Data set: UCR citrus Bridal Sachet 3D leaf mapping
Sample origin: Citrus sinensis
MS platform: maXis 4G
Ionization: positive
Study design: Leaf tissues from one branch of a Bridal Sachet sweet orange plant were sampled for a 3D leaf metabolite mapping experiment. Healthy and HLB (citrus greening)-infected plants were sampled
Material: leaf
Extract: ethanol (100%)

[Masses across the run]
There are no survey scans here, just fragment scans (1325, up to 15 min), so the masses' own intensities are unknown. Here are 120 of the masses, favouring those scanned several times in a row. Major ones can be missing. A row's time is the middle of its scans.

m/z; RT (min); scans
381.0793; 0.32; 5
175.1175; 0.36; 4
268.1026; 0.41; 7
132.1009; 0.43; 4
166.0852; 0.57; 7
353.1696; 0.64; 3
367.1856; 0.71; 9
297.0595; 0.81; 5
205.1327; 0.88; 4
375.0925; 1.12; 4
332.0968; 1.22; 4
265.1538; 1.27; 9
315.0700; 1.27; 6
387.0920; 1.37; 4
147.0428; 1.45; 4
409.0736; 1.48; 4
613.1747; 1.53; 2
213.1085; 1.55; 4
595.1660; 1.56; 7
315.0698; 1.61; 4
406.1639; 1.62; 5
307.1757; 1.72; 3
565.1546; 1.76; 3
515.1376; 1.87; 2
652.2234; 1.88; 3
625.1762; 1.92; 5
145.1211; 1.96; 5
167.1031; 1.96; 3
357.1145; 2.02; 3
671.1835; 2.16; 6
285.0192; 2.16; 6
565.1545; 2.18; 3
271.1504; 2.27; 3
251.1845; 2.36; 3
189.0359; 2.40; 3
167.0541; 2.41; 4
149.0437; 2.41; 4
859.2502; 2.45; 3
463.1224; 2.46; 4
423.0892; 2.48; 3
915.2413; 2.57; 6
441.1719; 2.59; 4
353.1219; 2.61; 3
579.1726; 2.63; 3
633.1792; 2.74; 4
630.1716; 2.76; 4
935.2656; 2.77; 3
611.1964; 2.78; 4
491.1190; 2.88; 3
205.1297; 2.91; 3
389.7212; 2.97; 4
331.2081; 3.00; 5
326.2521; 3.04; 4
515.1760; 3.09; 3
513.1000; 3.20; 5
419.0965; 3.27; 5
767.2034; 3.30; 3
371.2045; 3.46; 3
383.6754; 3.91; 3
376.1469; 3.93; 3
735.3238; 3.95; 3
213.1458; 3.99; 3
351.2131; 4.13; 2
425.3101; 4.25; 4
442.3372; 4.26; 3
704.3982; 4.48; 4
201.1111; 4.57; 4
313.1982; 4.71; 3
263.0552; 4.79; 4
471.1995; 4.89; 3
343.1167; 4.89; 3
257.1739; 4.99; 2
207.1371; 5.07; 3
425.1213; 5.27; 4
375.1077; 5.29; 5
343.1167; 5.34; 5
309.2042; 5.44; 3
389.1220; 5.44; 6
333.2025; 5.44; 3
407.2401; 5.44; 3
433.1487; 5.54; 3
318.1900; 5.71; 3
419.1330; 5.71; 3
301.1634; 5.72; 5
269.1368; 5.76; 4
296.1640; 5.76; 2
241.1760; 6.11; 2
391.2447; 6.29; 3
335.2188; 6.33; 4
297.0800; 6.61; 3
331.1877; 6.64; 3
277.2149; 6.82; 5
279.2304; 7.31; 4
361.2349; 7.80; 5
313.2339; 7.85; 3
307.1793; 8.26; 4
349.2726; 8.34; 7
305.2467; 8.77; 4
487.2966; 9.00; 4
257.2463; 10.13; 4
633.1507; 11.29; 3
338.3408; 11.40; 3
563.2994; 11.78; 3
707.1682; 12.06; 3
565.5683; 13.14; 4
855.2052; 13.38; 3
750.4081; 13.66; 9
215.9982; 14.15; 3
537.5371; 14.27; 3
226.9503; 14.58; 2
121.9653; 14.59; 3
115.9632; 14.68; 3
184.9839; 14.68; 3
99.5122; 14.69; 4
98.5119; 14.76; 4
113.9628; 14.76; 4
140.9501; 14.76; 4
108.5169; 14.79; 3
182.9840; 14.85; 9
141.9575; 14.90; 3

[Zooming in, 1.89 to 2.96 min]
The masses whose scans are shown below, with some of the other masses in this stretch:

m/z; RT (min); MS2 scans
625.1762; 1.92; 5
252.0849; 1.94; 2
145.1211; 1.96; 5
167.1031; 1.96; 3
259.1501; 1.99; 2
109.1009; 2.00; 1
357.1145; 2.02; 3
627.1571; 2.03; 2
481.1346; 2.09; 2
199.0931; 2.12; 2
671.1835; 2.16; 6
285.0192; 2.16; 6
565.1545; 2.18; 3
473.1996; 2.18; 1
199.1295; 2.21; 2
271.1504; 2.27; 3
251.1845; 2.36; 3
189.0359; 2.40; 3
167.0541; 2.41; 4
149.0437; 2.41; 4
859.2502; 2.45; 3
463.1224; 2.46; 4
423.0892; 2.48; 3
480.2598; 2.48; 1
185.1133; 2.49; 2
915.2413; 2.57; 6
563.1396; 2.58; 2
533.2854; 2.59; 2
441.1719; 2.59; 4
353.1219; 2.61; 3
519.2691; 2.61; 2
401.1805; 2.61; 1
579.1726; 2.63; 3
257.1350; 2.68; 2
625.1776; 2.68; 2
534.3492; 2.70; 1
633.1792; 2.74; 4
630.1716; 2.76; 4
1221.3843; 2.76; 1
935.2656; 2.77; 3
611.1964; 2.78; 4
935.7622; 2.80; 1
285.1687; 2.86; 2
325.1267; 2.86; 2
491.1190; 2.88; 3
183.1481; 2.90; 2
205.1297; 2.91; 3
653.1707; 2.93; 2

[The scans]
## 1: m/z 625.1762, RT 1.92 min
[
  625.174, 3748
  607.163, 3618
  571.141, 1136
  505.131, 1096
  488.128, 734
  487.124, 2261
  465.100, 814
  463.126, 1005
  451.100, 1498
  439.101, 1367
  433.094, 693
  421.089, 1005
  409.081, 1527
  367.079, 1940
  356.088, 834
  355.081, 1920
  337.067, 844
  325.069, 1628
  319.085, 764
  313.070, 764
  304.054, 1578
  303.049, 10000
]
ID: Ion formula C28H33O16+; adduct and structure open. Estimated probability 0.99.
Peak assignments:
m/z 303.049 C15H11O7+
m/z 313.070 C17H13O6+
m/z 319.085 C9H19O12+
m/z 325.069 C18H13O6+
m/z 355.081 C19H15O7+
m/z 367.079 C20H15O7+
m/z 409.081 C11H21O16+
m/z 433.094 C17H21O13+
m/z 465.100 C21H21O12+
m/z 487.124 C24H23O11+
m/z 505.131 C24H25O12+
m/z 571.141 C28H27O13+ (3 H2O lost)
m/z 607.163 C28H31O15+ (H2O lost)
m/z 625.174 precursor

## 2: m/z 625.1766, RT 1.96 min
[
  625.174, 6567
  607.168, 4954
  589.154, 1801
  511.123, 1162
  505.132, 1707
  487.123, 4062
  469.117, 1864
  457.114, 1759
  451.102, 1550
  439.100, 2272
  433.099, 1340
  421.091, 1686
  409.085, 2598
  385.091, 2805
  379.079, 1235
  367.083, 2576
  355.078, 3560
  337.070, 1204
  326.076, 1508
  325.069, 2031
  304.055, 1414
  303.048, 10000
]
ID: Ion formula C28H33O16+; adduct and structure open. Estimated probability 0.99.
Peak assignments:
m/z 303.048 C15H11O7+
m/z 304.055 C15H12O7+•
m/z 325.069 C18H13O6+
m/z 326.076 C18H14O6+•
m/z 337.070 C19H13O6+
m/z 355.078 C19H15O7+
m/z 385.091 C20H17O8+
m/z 469.117 C17H25O15+
m/z 487.123 C24H23O11+
m/z 505.132 C24H25O12+
m/z 511.123 C26H23O11+
m/z 589.154 C28H29O14+ (2 H2O lost)
m/z 625.174 precursor

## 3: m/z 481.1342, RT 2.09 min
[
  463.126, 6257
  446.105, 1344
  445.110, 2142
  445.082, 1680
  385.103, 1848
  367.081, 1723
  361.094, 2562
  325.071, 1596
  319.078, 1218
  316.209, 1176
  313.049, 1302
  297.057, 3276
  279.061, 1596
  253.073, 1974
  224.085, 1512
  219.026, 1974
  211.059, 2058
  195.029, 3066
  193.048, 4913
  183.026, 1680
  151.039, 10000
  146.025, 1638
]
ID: Level 4: C21H18FN8O5+.
Peak assignments:
m/z 146.025 C5H5FNO3+
m/z 211.059 C10H11O5+
m/z 224.085 C15H11FN+
m/z 253.073 C10H10FN4O3+
m/z 279.061 C13H7N6O2+
m/z 319.078 C12H11N6O5+
m/z 445.110 C21H15N7O5+•
m/z 463.126 C21H16FN8O4+ (H2O lost)

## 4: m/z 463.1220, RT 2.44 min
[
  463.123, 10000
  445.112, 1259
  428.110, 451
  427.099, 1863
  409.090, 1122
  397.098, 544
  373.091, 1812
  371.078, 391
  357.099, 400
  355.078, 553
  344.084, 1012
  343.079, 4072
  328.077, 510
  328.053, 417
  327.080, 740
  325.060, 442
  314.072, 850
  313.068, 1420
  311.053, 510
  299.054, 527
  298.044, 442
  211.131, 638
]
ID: Ion formula C22H23O11+; adduct and structure open. Estimated probability 1.00. Class: Flavonoids.
Peak assignments:
m/z 299.054 C16H11O6+
m/z 311.053 C17H11O6+
m/z 313.068 C17H13O6+
m/z 328.077 C14H16O9+•
m/z 343.079 C18H15O7+
m/z 373.091 C19H17O8+ (C3H6O3 lost)
m/z 409.090 C22H17O8+ (3 H2O lost)
m/z 427.099 C22H19O9+ (2 H2O lost)
m/z 428.110 C22H20O9+•
m/z 445.112 C22H21O10+ (H2O lost)
m/z 463.123 precursor

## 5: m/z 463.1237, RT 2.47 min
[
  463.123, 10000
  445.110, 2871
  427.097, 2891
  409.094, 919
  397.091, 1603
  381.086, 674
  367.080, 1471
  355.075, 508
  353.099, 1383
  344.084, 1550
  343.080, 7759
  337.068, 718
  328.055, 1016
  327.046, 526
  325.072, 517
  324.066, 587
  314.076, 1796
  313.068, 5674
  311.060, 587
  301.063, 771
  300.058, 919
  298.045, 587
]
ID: Ion formula C22H23O11+; adduct and structure open. Estimated probability 1.00. Class: Flavonoids.
Peak assignments:
m/z 311.060 C10H15O11+
m/z 313.068 C17H13O6+
m/z 314.076 C17H14O6+•
m/z 328.055 C17H12O7+•
m/z 337.068 C19H13O6+
m/z 343.080 C18H15O7+
m/z 353.099 C20H17O6+
m/z 367.080 C20H15O7+
m/z 397.091 C21H17O8+
m/z 445.110 C22H21O10+ (H2O lost)
m/z 463.123 precursor

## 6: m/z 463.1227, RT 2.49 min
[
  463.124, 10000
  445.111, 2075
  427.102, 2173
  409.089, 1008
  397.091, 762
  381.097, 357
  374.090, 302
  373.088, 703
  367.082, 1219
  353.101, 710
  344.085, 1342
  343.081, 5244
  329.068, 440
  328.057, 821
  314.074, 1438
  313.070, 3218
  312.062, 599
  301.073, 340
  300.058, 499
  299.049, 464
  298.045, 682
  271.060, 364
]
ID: Ion formula C22H23O11+; adduct and structure open. Estimated probability 1.00. Class: Flavonoids.
Peak assignments:
m/z 271.060 C15H11O5+
m/z 298.045 C16H10O6+•
m/z 312.062 C17H12O6+•
m/z 313.070 C17H13O6+
m/z 328.057 C17H12O7+•
m/z 343.081 C18H15O7+
m/z 353.101 C20H17O6+
m/z 367.082 C20H15O7+
m/z 381.097 C21H17O7+
m/z 397.091 C21H17O8+
m/z 409.089 C22H17O8+ (3 H2O lost)
m/z 427.102 C22H19O9+ (2 H2O lost)
m/z 445.111 C22H21O10+ (H2O lost)
m/z 463.124 precursor

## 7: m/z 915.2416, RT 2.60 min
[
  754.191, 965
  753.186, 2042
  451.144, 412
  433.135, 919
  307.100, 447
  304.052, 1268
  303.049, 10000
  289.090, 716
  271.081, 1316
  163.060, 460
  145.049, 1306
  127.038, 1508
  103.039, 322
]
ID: Ion C39H47O25+, likely [M+H]+ of C39H46O25; structure open. Estimated probability 0.90.
Peak assignments:
m/z 127.038 C6H7O3+
m/z 145.049 C6H9O4+
m/z 163.060 C6H11O5+
m/z 271.081 C12H15O7+
m/z 289.090 C12H17O8+
m/z 303.049 C15H11O7+
m/z 307.100 C12H19O9+
m/z 433.135 C18H25O12+
m/z 753.186 C33H37O20+

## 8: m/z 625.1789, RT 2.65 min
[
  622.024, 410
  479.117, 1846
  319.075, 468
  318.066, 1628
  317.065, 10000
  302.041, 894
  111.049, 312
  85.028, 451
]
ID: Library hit: isorhamnetin-3-O-rutinoside; C28H32O16; [M+H]+; COc1cc(-c2oc3cc(O)cc(O)c3c(=O)c2OC2OC(COC3OC(C)C(O)C(O)C3O)C(O)C(O)C2O)ccc1O. The spectrum does not separate it from Isorhamnetin 3-O-neohesperidoside (COc1cc(-c2oc3cc(O)cc(O)c3c(=O)c2OC2OC(CO)C(O)C(O)C2OC2OC(C)C(O)C(O)C2O)ccc1O). Class: Phenylpropanoids and polyketides > Flavonoids.
Peak assignments:
m/z 85.028 C4H5O2+
m/z 317.065 C16H13O7+
m/z 479.117 C22H23O12+

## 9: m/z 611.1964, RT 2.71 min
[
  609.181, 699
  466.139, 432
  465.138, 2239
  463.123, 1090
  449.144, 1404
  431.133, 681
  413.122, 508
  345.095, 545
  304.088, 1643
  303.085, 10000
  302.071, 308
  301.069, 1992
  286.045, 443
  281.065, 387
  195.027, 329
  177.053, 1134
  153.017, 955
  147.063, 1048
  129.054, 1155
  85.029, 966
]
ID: [M+H]+ of C28H34O15. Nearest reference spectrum Hesperidin, COc1ccc(C2CC(=O)c3c(O)cc(OC4OC(COC5OC(C)C(O)C(O)C5O)C(O)C(O)C4O)cc3O2)cc1O; the fit is partial, so an isomer is as likely. The spectrum does not separate it from Neohesperidin (COc1ccc(C2CC(=O)c3c(O)cc(OC4OC(CO)C(O)C(O)C4OC4OC(C)C(O)C(O)C4O)cc3O2)cc1O). Compound class: Flavonoids.
Peak assignments:
m/z 85.029 C4H5O2+
m/z 129.054 C6H9O3+
m/z 153.017 C7H5O4+
m/z 195.027 C9H7O5+
m/z 303.085 C16H15O6+
m/z 345.095 C18H17O7+
m/z 413.122 C22H21O8+
m/z 431.133 C22H23O9+
m/z 449.144 C22H25O10+
m/z 465.138 C22H25O11+

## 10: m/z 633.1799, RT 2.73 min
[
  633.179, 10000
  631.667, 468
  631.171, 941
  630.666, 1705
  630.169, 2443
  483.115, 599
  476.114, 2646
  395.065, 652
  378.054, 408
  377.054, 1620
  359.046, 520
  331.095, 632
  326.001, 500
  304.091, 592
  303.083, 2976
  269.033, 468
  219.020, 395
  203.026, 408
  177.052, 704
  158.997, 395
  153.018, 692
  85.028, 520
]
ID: Appears at about the same time as scan 9, and together they fit one molecule, C28H34O15, as [M+H]+ there and [M+Na]+ here. From this scan alone: Likely COc1cc(C2CC(=O)c3c(O)cc(OC4OC(CO)C(O)C(O)C4OC4OC(C)C(O)C(O)C4O)cc3O2)ccc1O or a close isomer (C28H34O15, [M+Na]+). Estimated probability 0.80.
Peak assignments:
m/z 85.028 C4H5O2+
m/z 153.018 C7H5O4+
m/z 177.052 C8H10NaO3+
m/z 303.083 C14H16NaO6+
m/z 304.091 C14H17NaO6+•
m/z 331.095 C21H15O4+
m/z 359.046 C10H15O14+
m/z 378.054 C15H15NaO10+•
m/z 633.179 precursor

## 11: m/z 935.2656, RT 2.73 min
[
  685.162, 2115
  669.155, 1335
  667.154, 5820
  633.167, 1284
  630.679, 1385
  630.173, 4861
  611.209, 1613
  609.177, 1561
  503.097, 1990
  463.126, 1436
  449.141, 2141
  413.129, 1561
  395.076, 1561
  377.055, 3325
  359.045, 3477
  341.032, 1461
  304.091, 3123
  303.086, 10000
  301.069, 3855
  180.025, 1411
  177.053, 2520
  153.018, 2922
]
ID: Tentative composition C39H51O26+. Estimated probability 0.88.
Peak assignments:
m/z 153.018 C7H5O4+
m/z 301.069 C16H13O6+
m/z 303.086 C16H15O6+
m/z 359.045 C10H15O14+
m/z 377.055 C10H17O15+
m/z 395.076 C21H15O8+
m/z 449.141 C22H25O10+
m/z 463.126 C15H27O16+
m/z 503.097 C27H19O10+
m/z 609.177 C28H33O15+
m/z 611.209 C32H35O12+
m/z 630.173 C27H34O17+•
m/z 667.154 C22H35O23+
m/z 669.155 C18H37O26+
Chance of each structure for C39H50O26 [M+H]+:
9% CC1OC(OCC2OC(Oc3c(-c4ccc(O)c(O)c4)oc4cc(O)cc(O)c4c3=O)C(OC3OC(CO)C(O)C(O)C3OC3OC(CO)C(O)C(O)C3O)C(O)C2O)C(O)C(O)C1O
7% CC1OC(OCC2OC(OC3C(OC4C(Oc5c(-c6ccc(O)c(O)c6)oc6cc(O)cc(O)c6c5=O)OC(CO)C(O)C4O)OC(CO)C(O)C3O)C(O)C(O)C2O)C(O)C(O)C1O
5% CC1OC(OC2C(O)C(CO)OC(OCC3OC(Oc4c(-c5ccc(O)c(O)c5)oc5cc(O)cc(O)c5c4=O)C(O)C(O)C3O)C2O)C(O)C(OC2OC(CO)C(O)C(O)C2O)C1O
5% Quercetin 3-sophorotrioside 7-rhamnoside, CC1OC(Oc2cc(O)c3c(=O)c(OC4OC(CO)C(O)C(O)C4OC4OC(CO)C(O)C(O)C4OC4OC(CO)C(O)C(O)C4O)c(-c4ccc(O)c(O)c4)oc3c2)C(O)C(O)C1O
5% CC1OC(OCC2OC(Oc3c(-c4ccc(OC5OC(CO)C(O)C(O)C5OC5OC(CO)C(O)C(O)C5O)c(O)c4)oc4cc(O)cc(O)c4c3=O)C(O)C(O)C2O)C(O)C(O)C1O
69% other

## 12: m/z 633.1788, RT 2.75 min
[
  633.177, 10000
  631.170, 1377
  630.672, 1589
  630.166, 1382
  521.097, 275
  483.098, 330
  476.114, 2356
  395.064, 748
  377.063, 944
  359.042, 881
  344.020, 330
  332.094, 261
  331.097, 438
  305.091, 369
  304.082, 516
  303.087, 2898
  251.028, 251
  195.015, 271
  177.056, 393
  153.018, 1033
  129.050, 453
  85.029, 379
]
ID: Comes out with scan 9, and together they fit one molecule, C28H34O15, as [M+H]+ there and [M+Na]+ here. Going by this scan only: Likely COc1cc(C2CC(=O)c3c(O)cc(OC4OC(CO)C(O)C(O)C4OC4OC(C)C(O)C(O)C4O)cc3O2)ccc1O or a close isomer (C28H34O15, [M+Na]+). Estimated probability 0.79.
Peak assignments:
m/z 85.029 C4H5O2+
m/z 153.018 C7H5O4+
m/z 303.087 C16H15O6+
m/z 359.042 C8H16NaO14+
m/z 377.063 C19H14NaO7+
m/z 633.177 precursor

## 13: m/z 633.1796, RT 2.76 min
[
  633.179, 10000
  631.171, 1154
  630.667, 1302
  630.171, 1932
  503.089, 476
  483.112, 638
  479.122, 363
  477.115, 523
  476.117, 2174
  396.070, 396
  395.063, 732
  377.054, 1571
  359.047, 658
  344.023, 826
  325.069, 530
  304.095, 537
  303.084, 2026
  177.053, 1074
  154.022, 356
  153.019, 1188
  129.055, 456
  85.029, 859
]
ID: Appears at about the same time as scan 9, and the two masses fit one molecule, C28H34O15, as [M+H]+ there and [M+Na]+ here. So this ion is probably C28H34NaO15+.

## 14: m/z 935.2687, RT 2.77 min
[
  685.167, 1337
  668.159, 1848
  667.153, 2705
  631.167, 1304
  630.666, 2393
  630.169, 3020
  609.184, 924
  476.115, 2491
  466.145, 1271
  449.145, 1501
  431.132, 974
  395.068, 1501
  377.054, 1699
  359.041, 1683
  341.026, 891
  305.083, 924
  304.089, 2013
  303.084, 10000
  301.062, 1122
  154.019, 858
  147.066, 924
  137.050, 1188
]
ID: Ion C39H51O26+, likely [M+H]+ of C39H50O26; structure open. Estimated probability 0.72.
Peak assignments:
m/z 303.084 C16H15O6+
m/z 341.026 C17H9O8+
m/z 377.054 C10H17O15+
m/z 431.132 C22H23O9+
m/z 449.145 C22H25O10+
m/z 466.145 C22H26O11+•
m/z 476.115 C19H24O14+•
m/z 609.184 C21H37O20+
m/z 631.167 C23H35O20+
m/z 667.153 C22H35O23+
m/z 685.167 C22H37O24+

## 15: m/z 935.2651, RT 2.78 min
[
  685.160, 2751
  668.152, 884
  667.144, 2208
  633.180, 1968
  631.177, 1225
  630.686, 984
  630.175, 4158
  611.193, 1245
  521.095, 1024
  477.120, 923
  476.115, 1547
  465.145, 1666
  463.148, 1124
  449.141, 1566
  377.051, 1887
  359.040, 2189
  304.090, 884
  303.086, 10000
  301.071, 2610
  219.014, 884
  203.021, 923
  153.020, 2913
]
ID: Ion formula C39H51O26+; adduct and structure open. Estimated probability 0.95.
Peak assignments:
m/z 301.071 C16H13O6+
m/z 303.086 C16H15O6+
m/z 359.040 C17H11O9+
m/z 449.141 C22H25O10+
m/z 463.148 C37H19+
m/z 476.115 C19H24O14+•
m/z 477.120 C19H25O14+
m/z 521.095 C16H25O19+
m/z 611.193 C28H35O15+
m/z 630.175 C27H34O17+•
m/z 633.180 C30H33O15+
m/z 667.144 C29H31O18+
m/z 685.160 C29H33O19+

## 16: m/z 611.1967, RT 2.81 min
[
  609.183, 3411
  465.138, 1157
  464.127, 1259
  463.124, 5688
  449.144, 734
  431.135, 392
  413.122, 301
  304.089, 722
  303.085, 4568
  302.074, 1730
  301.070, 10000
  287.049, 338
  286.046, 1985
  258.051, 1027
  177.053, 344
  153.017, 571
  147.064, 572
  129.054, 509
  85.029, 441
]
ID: Elutes with scan 10, and the two masses fit one molecule, C28H34O15, as [M+Na]+ there and [M+H]+ here. Going by this scan only: Likely Hesperidin, COc1ccc(C2CC(=O)c3c(O)cc(OC4OC(COC5OC(C)C(O)C(O)C5O)C(O)C(O)C4O)cc3O2)cc1O or a close isomer (C28H34O15, [M+H]+). Estimated probability 0.82. Class: Flavonoids.
Peak assignments:
m/z 85.029 C4H5O2+
m/z 129.054 C6H9O3+
m/z 147.064 C6H11O4+
m/z 153.017 C7H5O4+
m/z 258.051 C14H10O5+•
m/z 286.046 C15H10O6+•
m/z 301.070 C16H13O6+
m/z 303.085 C16H15O6+
m/z 449.144 C22H25O10+
m/z 463.124 C22H23O11+
m/z 465.138 C22H25O11+
Chance of each structure for C28H34O15 [M+H]+:
35% Hesperidin, COc1ccc(C2CC(=O)c3c(O)cc(OC4OC(COC5OC(C)C(O)C(O)C5O)C(O)C(O)C4O)cc3O2)cc1O
4% Neohesperidin, COc1ccc(C2CC(=O)c3c(O)cc(OC4OC(CO)C(O)C(O)C4OC4OC(C)C(O)C(O)C4O)cc3O2)cc1O
4% Clematin, COc1cc(C2CC(=O)c3c(O)cc(OC4OC(COC5OC(C)C(O)C(O)C5O)C(O)C(O)C4O)cc3O2)ccc1O
4% COc1ccc(C=CC(=O)c2c(O)cc(OC3OC(CO)C(O)C(O)C3OC3OC(C)C(O)C(O)C3O)cc2O)cc1O
53% other

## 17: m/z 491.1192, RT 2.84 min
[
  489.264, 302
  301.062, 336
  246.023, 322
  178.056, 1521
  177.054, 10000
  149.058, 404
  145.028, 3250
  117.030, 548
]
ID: Tentative composition C23H23O12+. This scan alone may not settle the call. Estimated probability 0.75.
Peak assignments:
m/z 145.028 C9H5O2+
m/z 149.058 C9H9O2+
m/z 177.054 C10H9O3+

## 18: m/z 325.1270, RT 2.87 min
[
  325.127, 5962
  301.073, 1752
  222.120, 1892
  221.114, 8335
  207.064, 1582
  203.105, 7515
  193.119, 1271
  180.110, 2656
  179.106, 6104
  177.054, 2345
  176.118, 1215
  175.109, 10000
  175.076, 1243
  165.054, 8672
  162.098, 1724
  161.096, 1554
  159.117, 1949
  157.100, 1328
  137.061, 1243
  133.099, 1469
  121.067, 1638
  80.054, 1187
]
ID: Not annotated.

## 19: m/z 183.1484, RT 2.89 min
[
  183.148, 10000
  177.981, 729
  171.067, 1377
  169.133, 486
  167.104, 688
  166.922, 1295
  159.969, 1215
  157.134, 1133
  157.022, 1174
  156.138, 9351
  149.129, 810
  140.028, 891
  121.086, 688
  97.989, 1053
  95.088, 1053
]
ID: Ion C10H19N2O+, likely [M+H]+ of C10H18N2O; structure open. This scan alone may not settle the call. Estimated probability 0.90.
Peak assignments:
m/z 156.138 C9H18NO+ (HCN lost)
m/z 157.134 C8H17N2O+ (C2H2 lost)
m/z 169.133 C9H17N2O+ (CH2 lost)
m/z 183.148 precursor

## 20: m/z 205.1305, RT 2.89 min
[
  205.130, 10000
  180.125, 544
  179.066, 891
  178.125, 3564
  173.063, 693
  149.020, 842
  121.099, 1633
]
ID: Elutes with scan 19, and the two masses fit one molecule, C10H18N2O, as [M+H]+ there and [M+Na]+ here. That would make the ion C10H18N2NaO+.

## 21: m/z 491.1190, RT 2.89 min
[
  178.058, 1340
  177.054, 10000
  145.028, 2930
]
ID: Ion formula C23H23O12+; adduct and structure open. Estimated probability 0.98. Class: Cinnamic acids and derivatives.
Peak assignments:
m/z 145.028 C9H5O2+
m/z 177.054 C10H9O3+

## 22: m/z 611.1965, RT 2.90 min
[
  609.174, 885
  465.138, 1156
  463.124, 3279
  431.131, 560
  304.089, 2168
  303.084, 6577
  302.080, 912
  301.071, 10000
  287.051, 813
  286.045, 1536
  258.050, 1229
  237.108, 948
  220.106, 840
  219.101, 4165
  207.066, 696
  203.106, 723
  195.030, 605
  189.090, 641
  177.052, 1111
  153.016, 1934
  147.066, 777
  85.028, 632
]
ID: Appears at about the same time as scan 10, and the two masses fit one molecule, C28H34O15, as [M+Na]+ there and [M+H]+ here. Without that clue: Likely Hesperidin, COc1ccc(C2CC(=O)c3c(O)cc(OC4OC(COC5OC(C)C(O)C(O)C5O)C(O)C(O)C4O)cc3O2)cc1O or a close isomer (C28H34O15, [M+H]+). Estimated probability 0.78. Class: Flavonoids.
Peak assignments:
m/z 85.028 C4H5O2+
m/z 189.090 C12H13O2+
m/z 203.106 C13H15O2+
m/z 219.101 C13H15O3+
m/z 258.050 C14H10O5+•
m/z 286.045 C15H10O6+•
m/z 301.071 C16H13O6+
m/z 303.084 C16H15O6+
m/z 431.131 C22H23O9+
m/z 463.124 C22H23O11+
m/z 465.138 C22H25O11+
Chance of each structure for C28H34O15 [M+H]+:
33% Hesperidin, COc1ccc(C2CC(=O)c3c(O)cc(OC4OC(COC5OC(C)C(O)C(O)C5O)C(O)C(O)C4O)cc3O2)cc1O
4% Neohesperidin, COc1ccc(C2CC(=O)c3c(O)cc(OC4OC(CO)C(O)C(O)C4OC4OC(C)C(O)C(O)C4O)cc3O2)cc1O
4% Clematin, COc1cc(C2CC(=O)c3c(O)cc(OC4OC(COC5OC(C)C(O)C(O)C5O)C(O)C(O)C4O)cc3O2)ccc1O
4% COc1ccc(C=CC(=O)c2c(O)cc(OC3OC(CO)C(O)C(O)C3OC3OC(C)C(O)C(O)C3O)cc2O)cc1O
55% other

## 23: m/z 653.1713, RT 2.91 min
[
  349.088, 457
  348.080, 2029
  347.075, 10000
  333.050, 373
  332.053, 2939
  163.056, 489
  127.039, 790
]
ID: [M+H]+ of C29H32O17; a weak lead is COc1cc(-c2oc3c(OC)c(O)cc(O)c3c(=O)c2OC2OC(COC(=O)CC(C)(O)CC(=O)O)C(O)C(O)C2O)ccc1O or something close to it. This scan alone may not settle the call. Estimated probability 0.50.
Peak assignments:
m/z 127.039 C6H7O3+
m/z 347.075 C17H15O8+
Chance of each structure for C29H32O17 [M+H]+:
8% COc1cc(-c2oc3c(OC)c(O)cc(O)c3c(=O)c2OC2OC(COC(=O)CC(C)(O)CC(=O)O)C(O)C(O)C2O)ccc1O
6% COc1cc(-c2oc3cc(O)cc(O)c3c(=O)c2OC2OC(COC(=O)CC(C)(O)CC(=O)O)C(O)C(O)C2O)cc(OC)c1O (in silico)
86% other

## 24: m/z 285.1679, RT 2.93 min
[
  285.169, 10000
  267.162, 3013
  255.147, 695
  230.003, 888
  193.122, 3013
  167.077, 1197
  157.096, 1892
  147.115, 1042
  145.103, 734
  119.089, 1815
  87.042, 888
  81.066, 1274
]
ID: Tentatively Dihydroartemisinin, CC1CCC2C(C)C(O)OC3OC4(C)CCC1C32OO4 (C15H24O5, [M+H]+).

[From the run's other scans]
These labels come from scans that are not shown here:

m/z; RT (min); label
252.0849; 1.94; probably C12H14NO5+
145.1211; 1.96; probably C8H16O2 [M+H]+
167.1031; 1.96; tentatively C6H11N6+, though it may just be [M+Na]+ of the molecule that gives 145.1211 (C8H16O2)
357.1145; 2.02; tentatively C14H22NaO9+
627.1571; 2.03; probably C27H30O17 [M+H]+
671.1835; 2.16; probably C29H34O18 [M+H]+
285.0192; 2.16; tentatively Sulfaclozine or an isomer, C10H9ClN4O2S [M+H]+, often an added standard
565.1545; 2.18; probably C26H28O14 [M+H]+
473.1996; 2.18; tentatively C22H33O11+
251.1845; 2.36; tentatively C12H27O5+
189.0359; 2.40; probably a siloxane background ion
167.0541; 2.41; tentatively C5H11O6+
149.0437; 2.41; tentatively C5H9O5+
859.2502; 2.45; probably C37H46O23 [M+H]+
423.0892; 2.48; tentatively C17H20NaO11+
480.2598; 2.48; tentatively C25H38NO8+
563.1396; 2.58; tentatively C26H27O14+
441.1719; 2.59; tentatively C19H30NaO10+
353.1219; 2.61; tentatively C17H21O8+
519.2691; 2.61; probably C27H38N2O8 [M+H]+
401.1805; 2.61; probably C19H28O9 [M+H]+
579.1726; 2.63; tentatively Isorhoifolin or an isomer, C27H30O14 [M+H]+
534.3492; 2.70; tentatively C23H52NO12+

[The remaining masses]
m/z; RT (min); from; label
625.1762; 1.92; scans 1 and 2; C28H33O16+
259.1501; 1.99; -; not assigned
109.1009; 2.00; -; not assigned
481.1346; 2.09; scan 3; C21H18FN8O5+
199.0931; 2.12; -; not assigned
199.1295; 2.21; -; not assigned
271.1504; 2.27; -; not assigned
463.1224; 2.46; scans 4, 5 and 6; C22H23O11+
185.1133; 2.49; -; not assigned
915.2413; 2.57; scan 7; probably C39H46O25 [M+H]+
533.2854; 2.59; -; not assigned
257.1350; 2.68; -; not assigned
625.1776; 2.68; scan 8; putatively isorhamnetin-3-O-rutinoside or an isomer, C28H32O16 [M+H]+
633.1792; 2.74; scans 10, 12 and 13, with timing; likely COc1cc(C2CC(=O)c3c(O)cc(OC4OC(CO)C(O)C(O)C4OC4OC(C)C(O)C(O)C4O)cc3O2)ccc1O or an isomer, C28H34O15 [M+Na]+, though it may just be [M+Na]+ of the molecule that gives 611.1964 (likely Hesperidin or an isomer)
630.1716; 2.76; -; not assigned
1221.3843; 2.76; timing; probably [2M+H]+ of the molecule that gives 611.1964 (likely Hesperidin or an isomer)
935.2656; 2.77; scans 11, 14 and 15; probably C39H50O26 [M+H]+
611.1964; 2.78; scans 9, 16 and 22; likely Hesperidin or an isomer, C28H34O15 [M+H]+
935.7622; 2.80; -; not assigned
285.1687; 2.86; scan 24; tentatively Dihydroartemisinin, C15H24O5 [M+H]+
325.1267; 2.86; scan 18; not assigned
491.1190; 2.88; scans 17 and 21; tentatively C23H23O12+
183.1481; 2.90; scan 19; probably C10H18N2O [M+H]+
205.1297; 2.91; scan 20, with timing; probably [M+Na]+ of the molecule that gives 183.1481 (C10H18N2O)
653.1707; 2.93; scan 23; tentatively COc1cc(-c2oc3c(OC)c(O)cc(O)c3c(=O)c2OC2OC(COC(=O)CC(C)(O)CC(=O)O)C(O)C(O)C2O)ccc1O or an isomer, C29H32O17 [M+H]+

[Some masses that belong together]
- At 2.78 min, 2 masses probably come from one molecule, likely Hesperidin or an isomer (C28H34O15): 611.1964 [M+H]+ and 1221.3843 [2M+H]+.
- At 2.90 min, 2 masses probably come from one molecule, C10H18N2O: 183.1481 [M+H]+ and 205.1297 [M+Na]+.